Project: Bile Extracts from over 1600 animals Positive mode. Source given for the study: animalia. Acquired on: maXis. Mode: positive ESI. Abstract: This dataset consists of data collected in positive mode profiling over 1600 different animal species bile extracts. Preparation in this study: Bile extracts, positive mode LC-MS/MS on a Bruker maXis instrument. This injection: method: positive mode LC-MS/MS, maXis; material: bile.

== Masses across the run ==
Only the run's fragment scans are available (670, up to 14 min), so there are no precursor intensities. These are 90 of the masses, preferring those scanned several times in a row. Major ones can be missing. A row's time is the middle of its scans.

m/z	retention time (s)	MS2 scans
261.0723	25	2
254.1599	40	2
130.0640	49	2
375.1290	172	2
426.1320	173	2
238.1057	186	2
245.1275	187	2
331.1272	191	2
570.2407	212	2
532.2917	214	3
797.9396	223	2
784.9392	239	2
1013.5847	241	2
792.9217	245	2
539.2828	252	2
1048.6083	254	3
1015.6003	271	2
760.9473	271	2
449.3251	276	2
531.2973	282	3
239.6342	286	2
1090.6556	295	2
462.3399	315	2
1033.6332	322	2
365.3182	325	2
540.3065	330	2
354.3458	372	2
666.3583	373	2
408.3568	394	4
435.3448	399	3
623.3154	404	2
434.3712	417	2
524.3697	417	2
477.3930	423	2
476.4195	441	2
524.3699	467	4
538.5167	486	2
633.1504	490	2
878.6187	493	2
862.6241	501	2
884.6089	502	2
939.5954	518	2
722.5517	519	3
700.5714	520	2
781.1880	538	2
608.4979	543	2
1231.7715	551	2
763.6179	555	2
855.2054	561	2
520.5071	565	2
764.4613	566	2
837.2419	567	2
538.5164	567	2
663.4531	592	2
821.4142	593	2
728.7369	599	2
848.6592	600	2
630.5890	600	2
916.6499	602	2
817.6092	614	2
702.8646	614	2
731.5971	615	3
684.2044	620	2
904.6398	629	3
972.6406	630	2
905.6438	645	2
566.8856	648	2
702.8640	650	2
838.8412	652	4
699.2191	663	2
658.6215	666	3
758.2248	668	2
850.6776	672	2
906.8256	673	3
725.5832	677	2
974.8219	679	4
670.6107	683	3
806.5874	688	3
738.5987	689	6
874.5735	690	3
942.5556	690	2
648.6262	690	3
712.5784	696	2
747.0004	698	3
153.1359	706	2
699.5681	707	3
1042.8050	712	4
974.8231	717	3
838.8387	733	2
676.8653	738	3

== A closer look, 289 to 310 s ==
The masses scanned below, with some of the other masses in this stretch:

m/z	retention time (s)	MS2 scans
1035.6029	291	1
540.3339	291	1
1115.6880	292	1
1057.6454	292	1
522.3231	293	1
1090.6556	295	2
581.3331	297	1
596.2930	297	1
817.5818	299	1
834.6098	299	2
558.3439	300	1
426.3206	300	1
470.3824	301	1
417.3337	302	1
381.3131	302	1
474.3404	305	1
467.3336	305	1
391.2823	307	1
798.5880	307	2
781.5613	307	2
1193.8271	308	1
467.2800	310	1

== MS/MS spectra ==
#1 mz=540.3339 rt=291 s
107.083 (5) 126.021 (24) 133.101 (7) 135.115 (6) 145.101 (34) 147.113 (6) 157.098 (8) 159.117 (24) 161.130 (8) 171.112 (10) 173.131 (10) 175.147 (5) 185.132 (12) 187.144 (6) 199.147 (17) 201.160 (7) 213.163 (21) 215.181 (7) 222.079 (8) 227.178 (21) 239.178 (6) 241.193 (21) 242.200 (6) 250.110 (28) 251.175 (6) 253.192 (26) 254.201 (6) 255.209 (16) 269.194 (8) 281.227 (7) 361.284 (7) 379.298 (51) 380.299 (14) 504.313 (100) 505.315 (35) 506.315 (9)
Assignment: Level 3: related to the [M+H-H2O]+ ion of (((3a,7a,14a)-3,7,14-trihydroxy-24-oxocholan-24-yl)amino)ethanesulfonic acid, CC(CCC(=O)NCCS(=O)(=O)O)C1CCC2(O)C3C(O)CC4CC(O)CCC4(C)C3CCC12C, with +C3H6 (+42.0470 Da). (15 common, 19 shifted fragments) That gives C29H50NO6S+. The link is tentative.
Peak assignments: m/z 126.021 C2H8NO3S+; m/z 133.101 C10H13+; m/z 145.101 C11H13+; m/z 159.117 C12H15+; m/z 173.131 C13H17+; m/z 175.147 C13H19+; m/z 185.132 C14H17+; m/z 199.147 C15H19+; m/z 213.163 C16H21+; m/z 227.178 C17H23+; m/z 239.178 C18H23+; m/z 241.193 C18H25+; m/z 250.110 C10H20NO4S+; m/z 251.175 C19H23+; m/z 253.192 C19H25+; m/z 255.209 C19H27+; m/z 269.194 C16H29OS+; m/z 361.284 C27H37+; m/z 504.313 C29H46NO4S+ (loss of 2 H2O)

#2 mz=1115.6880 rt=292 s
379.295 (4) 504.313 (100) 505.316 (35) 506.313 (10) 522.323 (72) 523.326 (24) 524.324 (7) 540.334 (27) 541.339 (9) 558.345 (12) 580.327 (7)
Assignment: Composition C58H103N2O14S2+; not identified further. (p = 0.93) Class: Steroids and steroid derivatives.

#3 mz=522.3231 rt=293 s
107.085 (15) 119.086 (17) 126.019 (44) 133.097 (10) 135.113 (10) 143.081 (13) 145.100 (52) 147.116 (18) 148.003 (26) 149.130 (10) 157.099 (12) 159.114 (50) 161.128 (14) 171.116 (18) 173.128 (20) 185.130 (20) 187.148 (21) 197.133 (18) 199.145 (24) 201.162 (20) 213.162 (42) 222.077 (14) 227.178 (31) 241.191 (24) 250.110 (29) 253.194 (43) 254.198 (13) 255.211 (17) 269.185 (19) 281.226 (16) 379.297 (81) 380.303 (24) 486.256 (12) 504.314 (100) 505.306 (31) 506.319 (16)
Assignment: Composition C29H48NO5S+; not identified further. (p = 0.99). Class: Steroids and steroid derivatives.
Peak assignments: m/z 107.085 C8H11+; m/z 119.086 C9H11+; m/z 126.019 C5H4NO3+; m/z 145.100 C11H13+; m/z 147.116 C11H15+; m/z 149.130 C11H17+; m/z 157.099 C12H13+; m/z 159.114 C12H15+; m/z 171.116 C13H15+; m/z 185.130 C14H17+; m/z 187.148 C14H19+; m/z 199.145 C15H19+; m/z 201.162 C15H21+; m/z 213.162 C16H21+; m/z 227.178 C17H23+; m/z 241.191 C18H25+; m/z 250.110 C10H20NO4S+; m/z 253.194 C19H25+; m/z 504.314 C29H46NO4S+ (loss of H2O)

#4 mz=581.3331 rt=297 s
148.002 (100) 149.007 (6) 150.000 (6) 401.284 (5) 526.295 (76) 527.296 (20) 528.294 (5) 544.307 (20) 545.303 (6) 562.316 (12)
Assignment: Best ion formula, uncertain: C29H51NNaO7S+. The selected precursor is its M+1 isotope peak. (p = 0.72)

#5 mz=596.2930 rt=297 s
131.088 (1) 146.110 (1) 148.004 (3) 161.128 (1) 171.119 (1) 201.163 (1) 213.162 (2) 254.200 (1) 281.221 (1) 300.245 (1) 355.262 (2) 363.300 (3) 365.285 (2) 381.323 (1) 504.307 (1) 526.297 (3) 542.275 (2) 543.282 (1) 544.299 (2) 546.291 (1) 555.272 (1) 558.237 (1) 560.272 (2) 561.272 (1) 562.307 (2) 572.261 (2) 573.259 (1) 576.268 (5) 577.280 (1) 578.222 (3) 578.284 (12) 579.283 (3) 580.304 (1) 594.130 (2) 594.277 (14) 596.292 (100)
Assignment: Losses from the precursor: H2O to 578.284, H2S to 562.307, 2 H2O to 560.272. Tentative formulas, best first: C36H42N3O3S+, score 0.18. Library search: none.

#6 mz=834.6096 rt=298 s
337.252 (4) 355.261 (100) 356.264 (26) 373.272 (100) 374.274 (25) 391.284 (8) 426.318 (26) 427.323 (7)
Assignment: Composition C48H84NO10+; not identified further. (p = 0.97). Class: Steroids and steroid derivatives.
Peak assignments: m/z 337.252 C24H33O+; m/z 355.261 C24H35O2+; m/z 373.272 C24H37O3+; m/z 391.284 C24H39O4+; m/z 426.318 C24H44NO5+

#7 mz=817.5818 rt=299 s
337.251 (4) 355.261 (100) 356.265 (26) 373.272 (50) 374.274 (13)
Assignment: Composition C48H81O10+; not identified further. (p = 1.00). Class: Steroids and steroid derivatives.
Peak assignments: m/z 337.251 C24H33O+; m/z 355.261 C24H35O2+; m/z 373.272 C24H37O3+

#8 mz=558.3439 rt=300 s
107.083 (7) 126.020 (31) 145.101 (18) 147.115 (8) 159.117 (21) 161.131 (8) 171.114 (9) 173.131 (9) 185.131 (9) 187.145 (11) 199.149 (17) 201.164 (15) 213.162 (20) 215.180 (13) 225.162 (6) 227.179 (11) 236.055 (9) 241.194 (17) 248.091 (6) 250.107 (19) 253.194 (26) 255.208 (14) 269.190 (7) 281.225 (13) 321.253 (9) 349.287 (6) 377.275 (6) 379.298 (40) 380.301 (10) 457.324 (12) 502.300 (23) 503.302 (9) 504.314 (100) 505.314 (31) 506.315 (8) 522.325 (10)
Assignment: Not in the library, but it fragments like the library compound (CC(CCC(O)C(C)C(=O)NCCS(=O)(=O)O)C1CCC2C3C(O)CC4CC(O)CCC4(C)C3CC(O)C12C) offset by -15.9949 = -O. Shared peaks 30, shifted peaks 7. That gives C29H51NO7S ([M+H]+). Suggests one oxygen fewer (a deoxy form). The formula is firmer than the structure.
Peak assignments: m/z 126.020 C2H8NO3S+; m/z 145.101 C11H13+; m/z 147.115 C11H15+; m/z 159.117 C12H15+; m/z 161.131 C12H17+; m/z 171.114 C13H15+; m/z 173.131 C13H17+; m/z 185.131 C14H17+; m/z 213.162 C16H21+; m/z 225.162 C17H21+; m/z 227.179 C17H23+; m/z 241.194 C18H25+; m/z 248.091 C13H14NO4+; m/z 253.194 C19H25+; m/z 255.208 C19H27+; m/z 281.225 C21H29+; m/z 504.314 C29H46NO4S+ (loss of 3 H2O); m/z 505.314 C26H49O7S+ (loss of C3H3N); m/z 522.325 C29H48NO5S+ (loss of 2 H2O)

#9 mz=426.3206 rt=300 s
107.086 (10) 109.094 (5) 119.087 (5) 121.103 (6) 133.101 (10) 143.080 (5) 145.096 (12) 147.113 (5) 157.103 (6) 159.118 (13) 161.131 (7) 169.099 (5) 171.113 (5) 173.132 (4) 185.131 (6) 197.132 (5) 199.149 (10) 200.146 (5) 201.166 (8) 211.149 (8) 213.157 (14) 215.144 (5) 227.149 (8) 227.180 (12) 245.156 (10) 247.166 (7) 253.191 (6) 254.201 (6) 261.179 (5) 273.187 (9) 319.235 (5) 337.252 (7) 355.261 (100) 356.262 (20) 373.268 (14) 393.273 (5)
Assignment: cholic acid, CC(CCC(=O)O)C1CCC2C3C(O)CC4CC(O)CCC4(C)C3CC(O)C12C or a close isomer (C24H40O5, [M+NH4]+). (p = 0.95). Class: Steroids and steroid derivatives.
Peak assignments: m/z 107.086 C8H11+; m/z 133.101 C10H13+; m/z 161.131 C12H17+; m/z 169.099 C13H13+; m/z 173.132 C13H17+; m/z 185.131 C14H17+; m/z 197.132 C15H17+; m/z 199.149 C15H19+; m/z 211.149 C16H19+; m/z 227.180 C17H23+; m/z 337.252 C24H33O+; m/z 355.261 C24H35O2+
Ranked candidates for C24H40O5 [M+NH4]+: 0.43 cholic acid, CC(CCC(=O)O)C1CCC2C3C(O)CC4CC(O)CCC4(C)C3CC(O)C12C; 0.10 Muricholic acid, CC(CCC(=O)O)C1CCC2C3C(O)C(O)C4CC(O)CCC4(C)C3CCC12C; 0.07 CC(CCC(=O)O)C1C(O)CC2C3C(O)CC4CCCCC4(C)C3CC(O)C21C; 0.05 CC(CCC(=O)O)C1CC(O)C2C3CCC4CC(O)CCC4(C)C3C(O)CC12C; 0.04 1,3,12-Trihydroxycholan-24-oic acid, CC(CCC(=O)O)C1CCC2C3CCC4CC(O)CC(O)C4(C)C3CC(O)C12C; 0.31 other

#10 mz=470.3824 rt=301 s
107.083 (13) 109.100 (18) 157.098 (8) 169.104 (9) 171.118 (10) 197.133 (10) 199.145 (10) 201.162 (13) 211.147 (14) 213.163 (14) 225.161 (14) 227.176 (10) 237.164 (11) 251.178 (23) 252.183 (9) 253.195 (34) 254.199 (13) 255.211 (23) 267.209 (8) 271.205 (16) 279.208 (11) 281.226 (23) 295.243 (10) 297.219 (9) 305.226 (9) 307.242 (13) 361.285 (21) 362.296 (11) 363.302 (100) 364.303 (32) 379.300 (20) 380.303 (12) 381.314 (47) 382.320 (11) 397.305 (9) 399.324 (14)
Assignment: Best ion formula, uncertain: C27H52NO5+. (p = 0.59).
Peak assignments: m/z 107.083 C8H11+; m/z 109.100 C8H13+; m/z 171.118 C13H15+; m/z 197.133 C15H17+; m/z 201.162 C15H21+; m/z 211.147 C16H19+; m/z 213.163 C16H21+; m/z 225.161 C17H21+; m/z 227.176 C17H23+; m/z 237.164 C18H21+; m/z 251.178 C19H23+; m/z 253.195 C19H25+; m/z 255.211 C19H27+; m/z 381.314 C27H41O+; m/z 399.324 C27H43O2+
Ranked candidates for C27H48O5 [M+NH4]+: 0.23 5b-Cholestane-3a,7a,12a,23R,25-pentol, CC(CC(O)CC(C)(C)O)C1CCC2C3C(O)CC4CC(O)CCC4(C)C3CC(O)C12C; 0.05 CC(C(O)CCC(C)(C)O)C1CCC2C3C(O)CC4CC(O)CCC4(C)C3CC(O)C12C; 0.05 5beta-Bufol, CC(CCCC(C)(O)CO)C1CCC2C3C(O)CC4CC(O)CCC4(C)C3CC(O)C12C; 0.04 5b-Cholestane-3a,7a,12a,24,25-pentol, CC(CCC(O)C(C)(C)O)C1CCC2C3C(O)CC4CC(O)CCC4(C)C3CC(O)C12C; 0.63 other

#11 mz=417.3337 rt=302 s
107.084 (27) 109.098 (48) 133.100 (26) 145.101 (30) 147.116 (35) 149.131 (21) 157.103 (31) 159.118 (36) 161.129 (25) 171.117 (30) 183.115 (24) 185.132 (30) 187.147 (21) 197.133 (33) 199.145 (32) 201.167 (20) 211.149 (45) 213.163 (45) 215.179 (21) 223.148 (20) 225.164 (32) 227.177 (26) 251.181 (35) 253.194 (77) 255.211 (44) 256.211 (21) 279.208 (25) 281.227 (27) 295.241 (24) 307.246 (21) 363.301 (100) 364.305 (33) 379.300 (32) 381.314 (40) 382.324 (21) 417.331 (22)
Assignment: Composition C27H45O3+; not identified further. (p = 0.99). Class: Steroids and steroid derivatives.
Peak assignments: m/z 107.084 C8H11+; m/z 133.100 C10H13+; m/z 145.101 C11H13+; m/z 147.116 C11H15+; m/z 149.131 C11H17+; m/z 171.117 C13H15+; m/z 183.115 C14H15+; m/z 185.132 C14H17+; m/z 187.147 C14H19+; m/z 197.133 C15H17+; m/z 199.145 C15H19+; m/z 211.149 C16H19+; m/z 213.163 C16H21+; m/z 215.179 C16H23+; m/z 223.148 C17H19+; m/z 225.164 C17H21+; m/z 227.177 C17H23+ (loss of C10H22O3); m/z 255.211 C19H27+ (loss of C8H18O3); m/z 363.301 C27H39+ (loss of 3 H2O); m/z 381.314 C27H41O+ (loss of 2 H2O); m/z 417.331 C27H45O3+ (precursor)

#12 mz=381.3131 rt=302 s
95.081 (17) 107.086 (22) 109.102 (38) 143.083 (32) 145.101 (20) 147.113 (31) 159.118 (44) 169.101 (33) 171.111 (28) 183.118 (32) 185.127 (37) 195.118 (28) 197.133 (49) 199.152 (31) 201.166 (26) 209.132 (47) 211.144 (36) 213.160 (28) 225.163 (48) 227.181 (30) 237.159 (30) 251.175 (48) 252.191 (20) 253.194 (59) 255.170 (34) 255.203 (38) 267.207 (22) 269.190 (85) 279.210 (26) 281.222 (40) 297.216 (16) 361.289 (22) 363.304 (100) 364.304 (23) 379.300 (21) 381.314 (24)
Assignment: Best ion formula, uncertain: C27H41O+.

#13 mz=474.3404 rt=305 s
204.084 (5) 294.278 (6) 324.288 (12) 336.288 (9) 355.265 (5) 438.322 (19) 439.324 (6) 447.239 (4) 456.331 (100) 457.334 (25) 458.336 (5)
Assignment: Best ion formula, uncertain: C25H48NO7+. (p = 0.52).
Peak assignments: m/z 204.084 C8H14NO5+; m/z 294.278 C19H36NO+ (loss of C6H12O6); m/z 324.288 C20H38NO2+ (loss of C5H10O5); m/z 336.288 C21H38NO2+ (loss of C4H10O5); m/z 355.265 C24H35O2+; m/z 438.322 C25H44NO5+ (loss of 2 H2O); m/z 456.331 C25H46NO6+ (loss of H2O)

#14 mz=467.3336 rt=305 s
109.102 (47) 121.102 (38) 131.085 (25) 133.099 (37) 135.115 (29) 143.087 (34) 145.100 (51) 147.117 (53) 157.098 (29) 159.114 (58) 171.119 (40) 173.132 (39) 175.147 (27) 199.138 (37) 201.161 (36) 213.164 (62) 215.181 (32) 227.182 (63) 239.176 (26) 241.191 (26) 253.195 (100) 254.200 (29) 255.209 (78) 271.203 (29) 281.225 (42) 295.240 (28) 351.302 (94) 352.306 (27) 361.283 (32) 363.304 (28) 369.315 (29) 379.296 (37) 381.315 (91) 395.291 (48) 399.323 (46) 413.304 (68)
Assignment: Formula C27H46O6, ion [M+H]+. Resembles Varanic acid (CC12CCC(O)CC1CC(O)C1C2CC(O)C2(C)C(C(C)CCC(O)C(C)C(=O)O)CCC12) but not peak for peak; possibly an isomer. Class: Steroids and steroid derivatives.
Peak assignments: m/z 121.102 C9H13+; m/z 131.085 C10H11+; m/z 133.099 C10H13+; m/z 135.115 C10H15+; m/z 145.100 C11H13+; m/z 147.117 C11H15+; m/z 159.114 C12H15+; m/z 173.132 C13H17+; m/z 175.147 C13H19+; m/z 201.161 C15H21+; m/z 213.164 C16H21+; m/z 239.176 C18H23+; m/z 253.195 C19H25+; m/z 255.209 C19H27+; m/z 351.302 C26H39+; m/z 369.315 C26H41O+; m/z 395.291 C27H39O2+; m/z 413.304 C27H41O3+ (loss of 3 H2O)

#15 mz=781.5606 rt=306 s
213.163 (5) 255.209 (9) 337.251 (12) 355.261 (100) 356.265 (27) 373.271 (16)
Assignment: Composition C48H77O8+; not identified further. (p = 1.00). Class: Steroids and steroid derivatives.
Peak assignments: m/z 213.163 C16H21+; m/z 255.209 C19H27+; m/z 337.251 C24H33O+; m/z 355.261 C24H35O2+; m/z 373.271 C24H37O3+

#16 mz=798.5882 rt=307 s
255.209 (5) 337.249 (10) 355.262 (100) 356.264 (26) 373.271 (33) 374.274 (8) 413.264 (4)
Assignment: [2M+NH4]+ of C24H38O4; a weak lead is CC(CCC(=O)O)C1CCC2C3CC(=O)C4CC(O)CCC4(C)C3CCC12C or something close to it. This ion alone may not settle the call. (p = 0.54).
Peak assignments: m/z 255.209 C19H27+; m/z 337.249 C24H33O+; m/z 355.262 C24H35O2+; m/z 373.271 C24H37O3+; m/z 413.264 C26H37O4+

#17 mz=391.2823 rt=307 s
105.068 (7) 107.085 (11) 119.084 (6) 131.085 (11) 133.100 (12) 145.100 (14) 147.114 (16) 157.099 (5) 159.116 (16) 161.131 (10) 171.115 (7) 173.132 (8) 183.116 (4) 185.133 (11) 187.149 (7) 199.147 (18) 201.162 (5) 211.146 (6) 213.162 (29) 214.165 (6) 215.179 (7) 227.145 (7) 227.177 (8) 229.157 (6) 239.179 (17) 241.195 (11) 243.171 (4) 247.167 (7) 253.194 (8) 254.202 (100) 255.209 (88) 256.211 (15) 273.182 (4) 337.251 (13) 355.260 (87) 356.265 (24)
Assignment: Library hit: CC(CCC(=O)O)C1C(O)CC2C3C(O)CC4CC(O)CCC4(C)C3CCC21C; C24H40O5; [M+H-H2O]+.
Peak assignments: m/z 105.068 C8H9+; m/z 107.085 C8H11+; m/z 119.084 C9H11+; m/z 131.085 C10H11+; m/z 133.100 C10H13+; m/z 145.100 C11H13+; m/z 157.099 C12H13+; m/z 159.116 C12H15+; m/z 161.131 C12H17+; m/z 171.115 C13H15+; m/z 173.132 C13H17+; m/z 183.116 C14H15+; m/z 185.133 C14H17+; m/z 187.149 C14H19+; m/z 199.147 C15H19+ (loss of C9H20O4); m/z 201.162 C15H21+ (loss of C9H18O4); m/z 211.146 C16H19+; m/z 213.162 C16H21+ (loss of C8H18O4); m/z 215.179 C16H23+ (loss of C8H16O4); m/z 227.177 C17H23+ (loss of C7H16O4); m/z 241.195 C18H25+ (loss of C6H14O4); m/z 247.167 C16H23O2+ (loss of C8H16O2); m/z 255.209 C19H27+ (loss of C5H12O4); m/z 273.182 C18H25O2+ (loss of C6H14O2); m/z 337.251 C24H33O+ (loss of 3 H2O); m/z 355.260 C24H35O2+ (loss of 2 H2O)

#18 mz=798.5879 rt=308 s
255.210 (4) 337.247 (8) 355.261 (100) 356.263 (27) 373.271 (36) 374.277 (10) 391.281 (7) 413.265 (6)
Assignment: [2M+NH4]+ of C24H38O4; a weak lead is CC(CCC(=O)O)C1CCC2C3CC(=O)C4CC(O)CCC4(C)C3CCC12C or something close to it. This ion alone may not settle the call. (p = 0.58).
Peak assignments: m/z 255.210 C19H27+; m/z 355.261 C24H35O2+; m/z 373.271 C24H37O3+; m/z 391.281 C24H39O4+; m/z 413.265 C26H37O4+

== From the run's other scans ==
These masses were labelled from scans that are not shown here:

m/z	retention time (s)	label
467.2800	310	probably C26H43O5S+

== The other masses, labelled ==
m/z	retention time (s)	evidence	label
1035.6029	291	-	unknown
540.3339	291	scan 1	C29H50NO6S+
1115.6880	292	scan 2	C58H103N2O14S2+
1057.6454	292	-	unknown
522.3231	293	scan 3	C29H48NO5S+
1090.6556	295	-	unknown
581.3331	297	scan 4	perhaps an isotope peak of C29H51NNaO7S+
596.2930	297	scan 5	unknown
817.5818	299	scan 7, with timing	probably [2M+H]+ of the molecule that gives 426.3206 (cholic acid or an isomer)
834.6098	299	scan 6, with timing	probably [2M+NH4]+ of the molecule that gives 426.3206 (cholic acid or an isomer)
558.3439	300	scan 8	probably C29H51NO7S [M+H]+
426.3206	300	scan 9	cholic acid or an isomer, C24H40O5 [M+NH4]+
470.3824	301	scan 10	tentatively C27H52NO5+
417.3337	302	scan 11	C27H45O3+
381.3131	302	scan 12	tentatively C27H41O+
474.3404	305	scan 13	tentatively C25H48NO7+
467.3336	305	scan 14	tentatively Varanic acid or an isomer, C27H46O6 [M+H]+
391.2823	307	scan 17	putatively CC(CCC(=O)O)C1C(O)CC2C3C(O)CC4CC(O)CCC4(C)C3CCC21C, C24H40O5 [M+H-H2O]+
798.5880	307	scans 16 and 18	tentatively CC(CCC(=O)O)C1CCC2C3CC(=O)C4CC(O)CCC4(C)C3CCC12C or an isomer, C24H38O4 [2M+NH4]+
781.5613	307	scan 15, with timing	probably [2M+H]+ of the molecule that gives 798.5880 (C24H38O4)
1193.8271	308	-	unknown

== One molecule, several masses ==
- At 300 s, 3 masses probably come from one molecule, cholic acid or an isomer (C24H40O5): 426.3206 [M+NH4]+, 817.5818 [2M+H]+ and 834.6098 [2M+NH4]+.
- At 307 s, 2 masses probably come from one molecule, tentatively CC(CCC(=O)O)C1CCC2C3CC(=O)C4CC(O)CCC4(C)C3CCC12C or an isomer (C24H38O4): 798.5880 [2M+NH4]+ and 781.5613 [2M+H]+.